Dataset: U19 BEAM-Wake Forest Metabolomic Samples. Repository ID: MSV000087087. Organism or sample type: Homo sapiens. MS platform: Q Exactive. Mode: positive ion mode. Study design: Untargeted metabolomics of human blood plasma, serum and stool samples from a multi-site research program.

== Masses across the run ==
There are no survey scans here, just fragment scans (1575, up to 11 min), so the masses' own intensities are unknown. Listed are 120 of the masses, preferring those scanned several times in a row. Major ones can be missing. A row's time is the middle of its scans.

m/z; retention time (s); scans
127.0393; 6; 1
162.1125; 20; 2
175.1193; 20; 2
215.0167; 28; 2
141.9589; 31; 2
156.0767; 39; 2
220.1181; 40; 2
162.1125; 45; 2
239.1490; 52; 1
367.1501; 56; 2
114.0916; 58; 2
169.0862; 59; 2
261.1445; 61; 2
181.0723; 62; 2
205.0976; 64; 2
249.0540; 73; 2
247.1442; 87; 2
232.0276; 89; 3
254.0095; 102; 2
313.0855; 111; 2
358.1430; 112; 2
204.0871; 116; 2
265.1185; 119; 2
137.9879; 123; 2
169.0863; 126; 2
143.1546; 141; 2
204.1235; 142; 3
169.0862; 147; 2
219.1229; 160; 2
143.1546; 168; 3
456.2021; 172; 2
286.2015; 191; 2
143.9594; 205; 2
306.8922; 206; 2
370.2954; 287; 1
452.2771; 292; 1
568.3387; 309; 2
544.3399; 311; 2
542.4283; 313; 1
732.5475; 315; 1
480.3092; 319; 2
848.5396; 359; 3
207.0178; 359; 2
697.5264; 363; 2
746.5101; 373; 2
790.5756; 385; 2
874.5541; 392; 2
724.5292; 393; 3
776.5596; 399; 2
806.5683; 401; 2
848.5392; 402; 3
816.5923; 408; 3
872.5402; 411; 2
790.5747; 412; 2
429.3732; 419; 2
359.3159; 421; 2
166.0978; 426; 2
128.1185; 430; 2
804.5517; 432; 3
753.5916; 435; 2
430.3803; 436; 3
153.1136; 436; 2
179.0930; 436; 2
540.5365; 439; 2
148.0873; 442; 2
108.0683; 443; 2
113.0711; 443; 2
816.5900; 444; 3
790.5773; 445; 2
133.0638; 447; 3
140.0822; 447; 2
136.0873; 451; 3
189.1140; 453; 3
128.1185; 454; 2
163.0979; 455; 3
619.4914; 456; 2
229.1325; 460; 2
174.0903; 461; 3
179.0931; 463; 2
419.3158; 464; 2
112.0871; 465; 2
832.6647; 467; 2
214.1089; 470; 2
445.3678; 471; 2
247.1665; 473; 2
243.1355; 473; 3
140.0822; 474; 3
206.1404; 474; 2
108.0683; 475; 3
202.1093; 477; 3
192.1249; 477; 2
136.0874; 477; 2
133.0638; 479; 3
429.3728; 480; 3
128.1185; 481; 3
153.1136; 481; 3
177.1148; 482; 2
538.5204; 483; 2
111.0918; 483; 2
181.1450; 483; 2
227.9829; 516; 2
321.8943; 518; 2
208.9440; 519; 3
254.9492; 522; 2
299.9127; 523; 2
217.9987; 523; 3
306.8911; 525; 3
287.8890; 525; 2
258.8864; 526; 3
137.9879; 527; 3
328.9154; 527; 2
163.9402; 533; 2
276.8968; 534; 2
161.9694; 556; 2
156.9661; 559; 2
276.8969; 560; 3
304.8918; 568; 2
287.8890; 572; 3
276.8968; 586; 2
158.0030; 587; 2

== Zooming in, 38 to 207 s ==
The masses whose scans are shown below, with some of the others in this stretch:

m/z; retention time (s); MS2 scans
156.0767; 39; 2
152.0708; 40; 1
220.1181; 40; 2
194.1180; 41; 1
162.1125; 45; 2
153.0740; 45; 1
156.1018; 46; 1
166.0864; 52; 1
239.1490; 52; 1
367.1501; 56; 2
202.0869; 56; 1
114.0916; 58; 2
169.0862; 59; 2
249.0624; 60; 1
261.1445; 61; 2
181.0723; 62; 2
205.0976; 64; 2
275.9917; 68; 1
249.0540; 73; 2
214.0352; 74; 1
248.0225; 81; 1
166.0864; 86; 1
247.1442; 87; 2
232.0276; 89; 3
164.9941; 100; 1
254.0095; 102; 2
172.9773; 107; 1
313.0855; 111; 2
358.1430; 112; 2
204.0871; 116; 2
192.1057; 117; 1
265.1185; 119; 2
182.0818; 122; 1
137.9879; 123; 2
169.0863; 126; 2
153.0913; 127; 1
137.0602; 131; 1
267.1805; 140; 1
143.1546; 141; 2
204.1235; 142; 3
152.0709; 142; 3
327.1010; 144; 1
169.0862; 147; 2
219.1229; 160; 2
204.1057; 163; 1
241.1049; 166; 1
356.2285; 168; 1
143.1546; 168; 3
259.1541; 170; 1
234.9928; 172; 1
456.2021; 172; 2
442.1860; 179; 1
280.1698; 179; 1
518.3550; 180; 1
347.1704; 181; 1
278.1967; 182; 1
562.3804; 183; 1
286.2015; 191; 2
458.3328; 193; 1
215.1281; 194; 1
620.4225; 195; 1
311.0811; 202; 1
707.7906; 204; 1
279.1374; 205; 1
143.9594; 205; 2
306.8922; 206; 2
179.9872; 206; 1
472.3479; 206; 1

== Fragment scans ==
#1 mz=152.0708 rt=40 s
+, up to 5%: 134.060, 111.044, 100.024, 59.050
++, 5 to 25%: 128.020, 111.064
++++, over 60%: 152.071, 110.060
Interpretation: Composition C8H10NO2+; not identified further.
Annotated peaks: 152.071 precursor; 110.060 C6H8NO+ (loss of C2H2O)

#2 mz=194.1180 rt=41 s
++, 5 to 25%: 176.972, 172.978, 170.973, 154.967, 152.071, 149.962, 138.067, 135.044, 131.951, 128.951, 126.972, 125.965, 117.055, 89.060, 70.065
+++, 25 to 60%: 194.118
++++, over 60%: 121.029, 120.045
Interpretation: C11H16NO2+; most likely C11H15NO2 as [M+H]+. No structure assigned. Likely class: Benzene and substituted derivatives.
Candidates for C11H15NO2 [M+H]+, with the chance of each: Butyl anthranilate, CCCCOC(=O)c1ccccc1N 0.11; Isobutyl anthranilate, CC(C)COC(=O)c1ccccc1N 0.07; other 0.82
Annotated peaks: 194.118 precursor; 152.071 C8H10NO2+ (loss of C3H6); 135.044 C8H7O2+ (loss of C3H9N); 121.029 C7H5O2+ (loss of C4H11N); 120.045 C7H6NO+ (loss of C4H10O); 70.065 C4H8N+

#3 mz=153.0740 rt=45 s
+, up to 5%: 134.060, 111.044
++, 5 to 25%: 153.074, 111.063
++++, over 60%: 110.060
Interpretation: Likely Acetaminophen, CC(=O)Nc1ccc(O)cc1 (C8H9NO2, [M+H]+). What was isolated is the M+1 isotope of that ion.

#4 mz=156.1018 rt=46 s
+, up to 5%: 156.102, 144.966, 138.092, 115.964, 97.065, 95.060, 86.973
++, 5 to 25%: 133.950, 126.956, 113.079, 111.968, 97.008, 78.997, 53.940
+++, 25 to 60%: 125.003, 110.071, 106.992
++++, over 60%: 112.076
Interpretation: Composition C8H14NO2+; not identified further.

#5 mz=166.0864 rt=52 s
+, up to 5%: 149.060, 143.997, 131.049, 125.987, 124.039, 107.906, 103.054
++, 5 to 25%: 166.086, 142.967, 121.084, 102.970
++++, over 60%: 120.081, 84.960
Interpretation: Composition C9H12NO2+; not identified further. May be an in-source fragment.
Annotated peaks: 166.086 precursor; 120.081 C8H10N+ (loss of CH2O2)

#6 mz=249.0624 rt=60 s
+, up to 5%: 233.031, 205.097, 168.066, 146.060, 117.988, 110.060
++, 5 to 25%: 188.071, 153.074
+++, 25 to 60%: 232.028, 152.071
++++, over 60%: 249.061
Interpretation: By mass alone: 152.071 C8H10NO2+, 110.060 C6H8NO+.

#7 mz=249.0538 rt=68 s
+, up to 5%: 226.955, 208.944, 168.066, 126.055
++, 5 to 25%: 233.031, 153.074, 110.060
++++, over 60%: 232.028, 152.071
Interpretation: Likely Paracetamol sulfate, CC(=O)Nc1ccc(OS(=O)(=O)O)cc1 (C8H9NO5S, [M+NH4]+). Likely class: Organic sulfuric acids and derivatives.
Candidates for C8H9NO5S [M+NH4]+, with the chance of each: Paracetamol sulfate, CC(=O)Nc1ccc(OS(=O)(=O)O)cc1 0.84; other 0.16
Annotated peaks: 232.028 C8H10NO5S+ (loss of NH3); 168.066 C8H10NO3+ (loss of H3NO2S); 152.071 C8H10NO2+ (piece *Oc1ccc(NC(C)=O)cc1); 110.060 C6H8NO+

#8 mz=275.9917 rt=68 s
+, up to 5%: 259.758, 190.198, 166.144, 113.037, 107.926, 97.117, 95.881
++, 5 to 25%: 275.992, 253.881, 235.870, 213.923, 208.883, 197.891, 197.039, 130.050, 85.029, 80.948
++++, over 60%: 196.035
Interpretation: Comes out with scan 7, and together they fit one molecule, C8H9NO5S, as [M+NH4]+ there and [M+2Na-H]+ here. Going by this scan only: Mass differences fit SO3 to 196.035. By mass alone: 85.029 C4H5O2+.

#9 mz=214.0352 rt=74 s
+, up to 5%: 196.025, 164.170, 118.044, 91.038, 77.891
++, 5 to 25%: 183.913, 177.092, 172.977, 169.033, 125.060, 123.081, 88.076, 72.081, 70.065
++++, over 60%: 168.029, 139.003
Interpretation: [M+H]+ of C8H7NO6; best candidate, uncertain: 5-((carboxymethyl)-carbamoyl)furan-2-carboxylic acid, O=C(O)CNC(=O)c1ccc(C(=O)O)o1. Likely class: Carboxylic acids and derivatives. A better scan would help confirm this.
Candidates for C8H7NO6 [M+H]+, with the chance of each: 5-((carboxymethyl)-carbamoyl)furan-2-carboxylic acid, O=C(O)CNC(=O)c1ccc(C(=O)O)o1 0.57; other 0.43
Annotated peaks: 196.025 C8H6NO5+ (loss of H2O); 168.029 C7H6NO4+ (loss of CH2O2)

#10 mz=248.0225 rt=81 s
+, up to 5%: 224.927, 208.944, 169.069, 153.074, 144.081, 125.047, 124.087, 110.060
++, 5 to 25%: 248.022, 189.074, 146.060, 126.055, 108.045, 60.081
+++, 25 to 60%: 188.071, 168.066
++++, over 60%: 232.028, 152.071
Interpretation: Ion formula probably C8H10NO6S+.
Candidates for C8H9NO6S [M+H]+, with the chance of each: (5-acetamido-2-hydroxyphenyl) hydrogen sulfate, CC(=O)Nc1ccc(O)c(OS(=O)(=O)O)c1 0.17; CC(=O)Nc1ccc(OS(=O)(=O)O)c(O)c1 (in silico) 0.08; 4-(acetylamino)-3-hydroxyphenyl hydrogen sulfate, CC(=O)Nc1ccc(OS(=O)(=O)O)cc1O 0.05; other 0.70
Annotated peaks: 248.022 precursor; 168.066 C8H10NO3+ (loss of SO3); 152.071 C8H10NO2+ (loss of O4S); 126.055 C6H8NO2+; 110.060 C6H8NO+; 108.045 C6H6NO+

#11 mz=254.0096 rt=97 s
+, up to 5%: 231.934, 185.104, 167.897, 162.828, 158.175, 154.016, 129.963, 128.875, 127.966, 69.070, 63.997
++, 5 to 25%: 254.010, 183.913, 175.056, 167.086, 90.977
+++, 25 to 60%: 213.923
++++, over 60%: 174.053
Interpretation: Likely Paracetamol sulfate, CC(=O)Nc1ccc(OS(=O)(=O)O)cc1 (C8H9NO5S, [M+Na]+). Likely class: Organic sulfuric acids and derivatives. This ion alone may not settle the call.
Annotated peaks: 254.010 precursor; 174.053 C8H9NNaO2+ (loss of SO3); 69.070 C5H9+

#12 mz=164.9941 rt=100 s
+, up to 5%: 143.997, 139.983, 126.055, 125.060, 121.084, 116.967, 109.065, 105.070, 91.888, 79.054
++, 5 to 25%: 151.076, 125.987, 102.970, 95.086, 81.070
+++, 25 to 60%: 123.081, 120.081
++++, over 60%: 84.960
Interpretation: No confident match or formula.

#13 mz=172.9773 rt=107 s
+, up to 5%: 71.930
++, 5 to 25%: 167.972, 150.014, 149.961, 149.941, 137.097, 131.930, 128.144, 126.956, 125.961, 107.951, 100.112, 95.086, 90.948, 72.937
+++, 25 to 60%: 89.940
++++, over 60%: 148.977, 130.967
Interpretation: Reads as inorganic or metal-containing ion.

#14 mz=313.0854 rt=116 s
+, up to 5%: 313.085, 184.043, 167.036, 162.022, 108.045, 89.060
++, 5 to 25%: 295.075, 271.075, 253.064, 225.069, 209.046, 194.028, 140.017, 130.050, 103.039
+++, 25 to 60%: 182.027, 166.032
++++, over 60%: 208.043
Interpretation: Likely Acetaminophen mercapturate, CC(=O)Nc1ccc(O)c(SCC(NC(C)=O)C(=O)O)c1 (C13H16N2O5S, [M+H]+). Likely class: Carboxylic acids and derivatives.
Candidates for C13H16N2O5S [M+H]+, with the chance of each: Acetaminophen mercapturate, CC(=O)Nc1ccc(O)c(SCC(NC(C)=O)C(=O)O)c1 0.75; other 0.25
Annotated peaks: 313.085 precursor; 295.075 C13H15N2O4S+ (loss of H2O); 271.075 C11H15N2O4S+ (loss of C2H2O); 253.064 C11H13N2O3S+ (loss of C2H4O2); 225.069 C10H13N2O2S+ (loss of C3H4O3); 208.043 C10H10NO2S+; 194.028 C9H8NO2S+; 184.043 C8H10NO2S+ (piece *Sc1cc(NC(C)=O)ccc1O); 182.027 C8H8NO2S+ (piece *Sc1cc(NC(C)=O)ccc1O); 166.032 C8H8NOS+; 162.022 C5H8NO3S+ (piece *SCC(NC(C)=O)C(=O)O); 140.017 C6H6NOS+; 130.050 C5H8NO3+ (piece *CC(NC(C)=O)C(=O)O); 103.039 C4H7O3+

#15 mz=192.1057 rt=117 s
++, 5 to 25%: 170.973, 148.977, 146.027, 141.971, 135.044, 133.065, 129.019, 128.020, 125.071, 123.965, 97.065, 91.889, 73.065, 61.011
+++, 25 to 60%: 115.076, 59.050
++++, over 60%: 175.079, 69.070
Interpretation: Ion formula probably C8H18NO2S+. This spectrum alone may not be enough to confirm it.
Annotated peaks: 175.079 C8H15O2S+ (loss of NH3); 115.076 C6H11O2+ (loss of C2H7NS); 97.065 C6H9O+; 73.065 C4H9O+; 69.070 C5H9+; 61.011 C2H5S+; 59.050 C3H7O+

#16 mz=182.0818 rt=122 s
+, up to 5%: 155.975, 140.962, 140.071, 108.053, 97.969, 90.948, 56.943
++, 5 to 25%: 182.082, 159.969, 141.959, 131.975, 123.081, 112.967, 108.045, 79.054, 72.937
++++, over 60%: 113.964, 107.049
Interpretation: Ion formula probably C9H12NO3+. A better scan would help confirm this. Much of the strong signal is not assigned to this ion.

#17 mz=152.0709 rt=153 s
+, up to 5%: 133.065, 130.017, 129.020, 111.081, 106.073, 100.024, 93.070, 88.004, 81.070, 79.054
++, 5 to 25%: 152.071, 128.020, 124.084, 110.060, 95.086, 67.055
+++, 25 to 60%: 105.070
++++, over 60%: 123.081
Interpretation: Ion formula probably C8H10NO2+. Much of the strong signal is not assigned to this ion.

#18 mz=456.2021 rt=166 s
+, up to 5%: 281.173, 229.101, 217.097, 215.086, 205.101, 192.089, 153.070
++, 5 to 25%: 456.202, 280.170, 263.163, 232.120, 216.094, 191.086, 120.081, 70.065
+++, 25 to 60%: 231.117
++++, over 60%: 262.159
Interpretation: Tentatively CNCCC=C1c2ccccc2CC(OC2OC(C(=O)O)C(O)C(O)C2O)c2ccccc21 or a related isomer (C25H29NO7, [M+H]+). Likely class: Organooxygen compounds.
Annotated peaks: 456.202 precursor; 280.170 C19H22NO+; 262.159 C19H20N+; 231.117 C18H15+; 216.094 C17H12+•; 191.086 C15H11+; 120.081 C8H10N+; 70.065 C4H8N+

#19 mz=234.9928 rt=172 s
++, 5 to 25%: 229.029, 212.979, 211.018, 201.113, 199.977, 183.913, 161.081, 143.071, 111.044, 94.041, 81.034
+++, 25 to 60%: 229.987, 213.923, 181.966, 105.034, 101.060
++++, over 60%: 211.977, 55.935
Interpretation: Reads as inorganic or metal-containing ion.

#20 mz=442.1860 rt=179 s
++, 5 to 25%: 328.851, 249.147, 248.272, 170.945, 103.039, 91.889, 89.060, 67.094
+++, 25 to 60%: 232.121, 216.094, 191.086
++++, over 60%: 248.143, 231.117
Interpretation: C24H28NO7+; most likely C24H27NO7 as [M+H]+. No structure assigned.
Candidates for C24H27NO7 [M+H]+, with the chance of each: NCCC=C1c2ccccc2CC(OC2OC(C(=O)O)C(O)C(O)C2O)c2ccccc21 0.45; other 0.55
Annotated peaks: 248.143 C18H18N+; 231.117 C18H15+; 216.094 C17H12+•; 191.086 C15H11+; 103.039 C4H7O3+

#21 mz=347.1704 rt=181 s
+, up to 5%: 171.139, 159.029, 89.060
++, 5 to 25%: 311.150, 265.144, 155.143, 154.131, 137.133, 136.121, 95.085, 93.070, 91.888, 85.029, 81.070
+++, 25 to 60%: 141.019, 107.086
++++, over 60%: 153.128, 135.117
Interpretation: C16H27O8+; most likely C16H26O8 as [M+H]+. No structure assigned.
Annotated peaks: 311.150 C16H23O6+ (loss of 2 H2O); 265.144 C15H21O4+; 171.139 C10H19O2+; 155.143 C10H19O+; 153.128 C10H17O+; 141.019 C6H5O4+; 137.133 C10H17+; 135.117 C10H15+; 107.086 C8H11+; 95.085 C7H11+; 93.070 C7H9+; 85.029 C4H5O2+; 81.070 C6H9+

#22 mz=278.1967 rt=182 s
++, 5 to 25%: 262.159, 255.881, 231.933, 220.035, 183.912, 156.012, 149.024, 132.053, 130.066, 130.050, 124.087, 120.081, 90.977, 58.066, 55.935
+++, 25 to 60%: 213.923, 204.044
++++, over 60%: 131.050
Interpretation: Composition C13H28NO5+; not identified further. A better scan would help confirm this.

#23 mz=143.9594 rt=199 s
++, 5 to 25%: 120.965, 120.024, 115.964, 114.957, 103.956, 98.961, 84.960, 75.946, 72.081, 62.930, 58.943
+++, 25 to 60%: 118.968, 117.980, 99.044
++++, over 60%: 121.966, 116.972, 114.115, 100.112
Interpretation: Mass differences fit CO to 115.964.

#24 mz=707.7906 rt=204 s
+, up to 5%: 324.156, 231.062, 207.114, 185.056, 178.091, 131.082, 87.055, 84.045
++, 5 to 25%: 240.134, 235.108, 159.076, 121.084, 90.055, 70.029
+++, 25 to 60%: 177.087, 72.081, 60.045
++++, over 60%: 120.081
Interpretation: By mass alone: 159.076 C6H11N2O3+, 120.081 C8H10N+, 90.055 C3H8NO2+, 72.081 C4H10N+, 70.029 C3H4NO+, 60.045 C2H6NO+. Possible markers: 120.081 (phenylalanine immonium).

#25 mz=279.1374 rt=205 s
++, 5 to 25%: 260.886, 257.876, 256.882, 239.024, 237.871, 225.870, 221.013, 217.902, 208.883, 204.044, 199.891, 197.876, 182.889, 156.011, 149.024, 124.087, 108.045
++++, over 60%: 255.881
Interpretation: Ion formula probably C19H19O2+. A better scan would help confirm this. Much of the strong signal is not assigned to this ion.

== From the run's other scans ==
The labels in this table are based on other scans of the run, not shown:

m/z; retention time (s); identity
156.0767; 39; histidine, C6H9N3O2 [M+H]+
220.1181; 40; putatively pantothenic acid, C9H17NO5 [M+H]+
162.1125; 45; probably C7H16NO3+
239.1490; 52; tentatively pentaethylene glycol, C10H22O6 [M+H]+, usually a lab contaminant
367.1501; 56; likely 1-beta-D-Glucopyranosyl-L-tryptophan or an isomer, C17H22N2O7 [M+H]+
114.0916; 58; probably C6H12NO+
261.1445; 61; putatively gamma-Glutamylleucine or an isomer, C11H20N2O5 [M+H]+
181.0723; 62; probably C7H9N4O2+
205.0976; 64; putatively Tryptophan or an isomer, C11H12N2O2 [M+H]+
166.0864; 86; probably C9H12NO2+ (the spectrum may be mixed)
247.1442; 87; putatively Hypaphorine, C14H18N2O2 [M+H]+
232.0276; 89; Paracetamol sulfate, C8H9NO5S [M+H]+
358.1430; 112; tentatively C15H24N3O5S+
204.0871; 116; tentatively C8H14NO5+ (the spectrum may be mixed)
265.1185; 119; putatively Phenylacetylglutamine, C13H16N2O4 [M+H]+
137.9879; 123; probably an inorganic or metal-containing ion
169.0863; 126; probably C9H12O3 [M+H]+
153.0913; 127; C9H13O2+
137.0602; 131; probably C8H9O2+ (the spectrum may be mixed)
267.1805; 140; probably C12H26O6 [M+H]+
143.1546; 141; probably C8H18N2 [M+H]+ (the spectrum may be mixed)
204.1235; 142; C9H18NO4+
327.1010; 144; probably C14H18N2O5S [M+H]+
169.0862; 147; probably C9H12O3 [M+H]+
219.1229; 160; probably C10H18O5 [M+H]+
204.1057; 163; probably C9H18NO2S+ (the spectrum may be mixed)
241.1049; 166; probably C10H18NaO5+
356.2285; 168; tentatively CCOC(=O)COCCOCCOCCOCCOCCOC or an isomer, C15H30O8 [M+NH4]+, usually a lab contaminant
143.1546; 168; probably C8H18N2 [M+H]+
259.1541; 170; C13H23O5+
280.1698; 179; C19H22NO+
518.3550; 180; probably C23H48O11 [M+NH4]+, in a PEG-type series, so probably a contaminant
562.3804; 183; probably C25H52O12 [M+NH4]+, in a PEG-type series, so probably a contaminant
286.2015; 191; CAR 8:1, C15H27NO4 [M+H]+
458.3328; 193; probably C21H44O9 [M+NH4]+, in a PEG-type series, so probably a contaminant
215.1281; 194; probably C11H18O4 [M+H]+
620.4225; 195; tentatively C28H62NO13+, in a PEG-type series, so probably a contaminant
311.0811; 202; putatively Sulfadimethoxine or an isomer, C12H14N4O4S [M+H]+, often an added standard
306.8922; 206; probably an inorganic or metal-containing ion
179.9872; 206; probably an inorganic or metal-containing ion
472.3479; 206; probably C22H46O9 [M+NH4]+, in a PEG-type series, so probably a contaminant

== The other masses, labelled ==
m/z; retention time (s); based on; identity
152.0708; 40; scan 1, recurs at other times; C8H10NO2+ (perhaps background, or a peak's tail)
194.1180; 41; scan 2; probably C11H15NO2 [M+H]+
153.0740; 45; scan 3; perhaps an isotope peak of C8H10NO2+
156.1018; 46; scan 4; probably C8H14NO2+
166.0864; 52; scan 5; C9H12NO2+
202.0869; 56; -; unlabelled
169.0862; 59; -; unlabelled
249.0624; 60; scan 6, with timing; probably [M+2Na-H]+ of the molecule that gives 205.0976 (putatively Tryptophan or an isomer)
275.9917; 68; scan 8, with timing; probably [M+2Na-H]+ of the molecule that gives 249.0540 (likely Paracetamol sulfate)
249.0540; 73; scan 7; likely Paracetamol sulfate, C8H9NO5S [M+NH4]+
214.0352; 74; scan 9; tentatively 5-((carboxymethyl)-carbamoyl)furan-2-carboxylic acid, C8H7NO6 [M+H]+
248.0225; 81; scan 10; tentatively C8H10NO6S+
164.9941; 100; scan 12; unlabelled
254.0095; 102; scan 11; likely Paracetamol sulfate, C8H9NO5S [M+Na]+
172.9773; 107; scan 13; probably an inorganic or metal-containing ion
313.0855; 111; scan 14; likely Acetaminophen mercapturate, C13H16N2O5S [M+H]+
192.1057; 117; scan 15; tentatively C8H18NO2S+
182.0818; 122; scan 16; tentatively C9H12NO3+ (the spectrum may be mixed)
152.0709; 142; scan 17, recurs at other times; tentatively C8H10NO2+ (the spectrum may be mixed) (perhaps background, or a peak's tail)
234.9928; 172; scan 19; probably an inorganic or metal-containing ion
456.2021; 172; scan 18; tentatively CNCCC=C1c2ccccc2CC(OC2OC(C(=O)O)C(O)C(O)C2O)c2ccccc21 or an isomer, C25H29NO7 [M+H]+
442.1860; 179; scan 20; probably C24H27NO7 [M+H]+
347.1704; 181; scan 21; probably C16H26O8 [M+H]+
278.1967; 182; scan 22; probably C13H28NO5+
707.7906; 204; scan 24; unlabelled
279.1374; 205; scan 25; tentatively C19H19O2+ (the spectrum may be mixed)
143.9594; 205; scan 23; unlabelled

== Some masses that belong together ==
- At 64 s, 2 masses probably come from one molecule, putatively Tryptophan or an isomer (C11H12N2O2): 205.0976 [M+H]+ and 249.0624 [M+2Na-H]+.
- At 73 s, 2 masses probably come from one molecule, likely Paracetamol sulfate (C8H9NO5S): 249.0540 [M+NH4]+ and 275.9917 [M+2Na-H]+.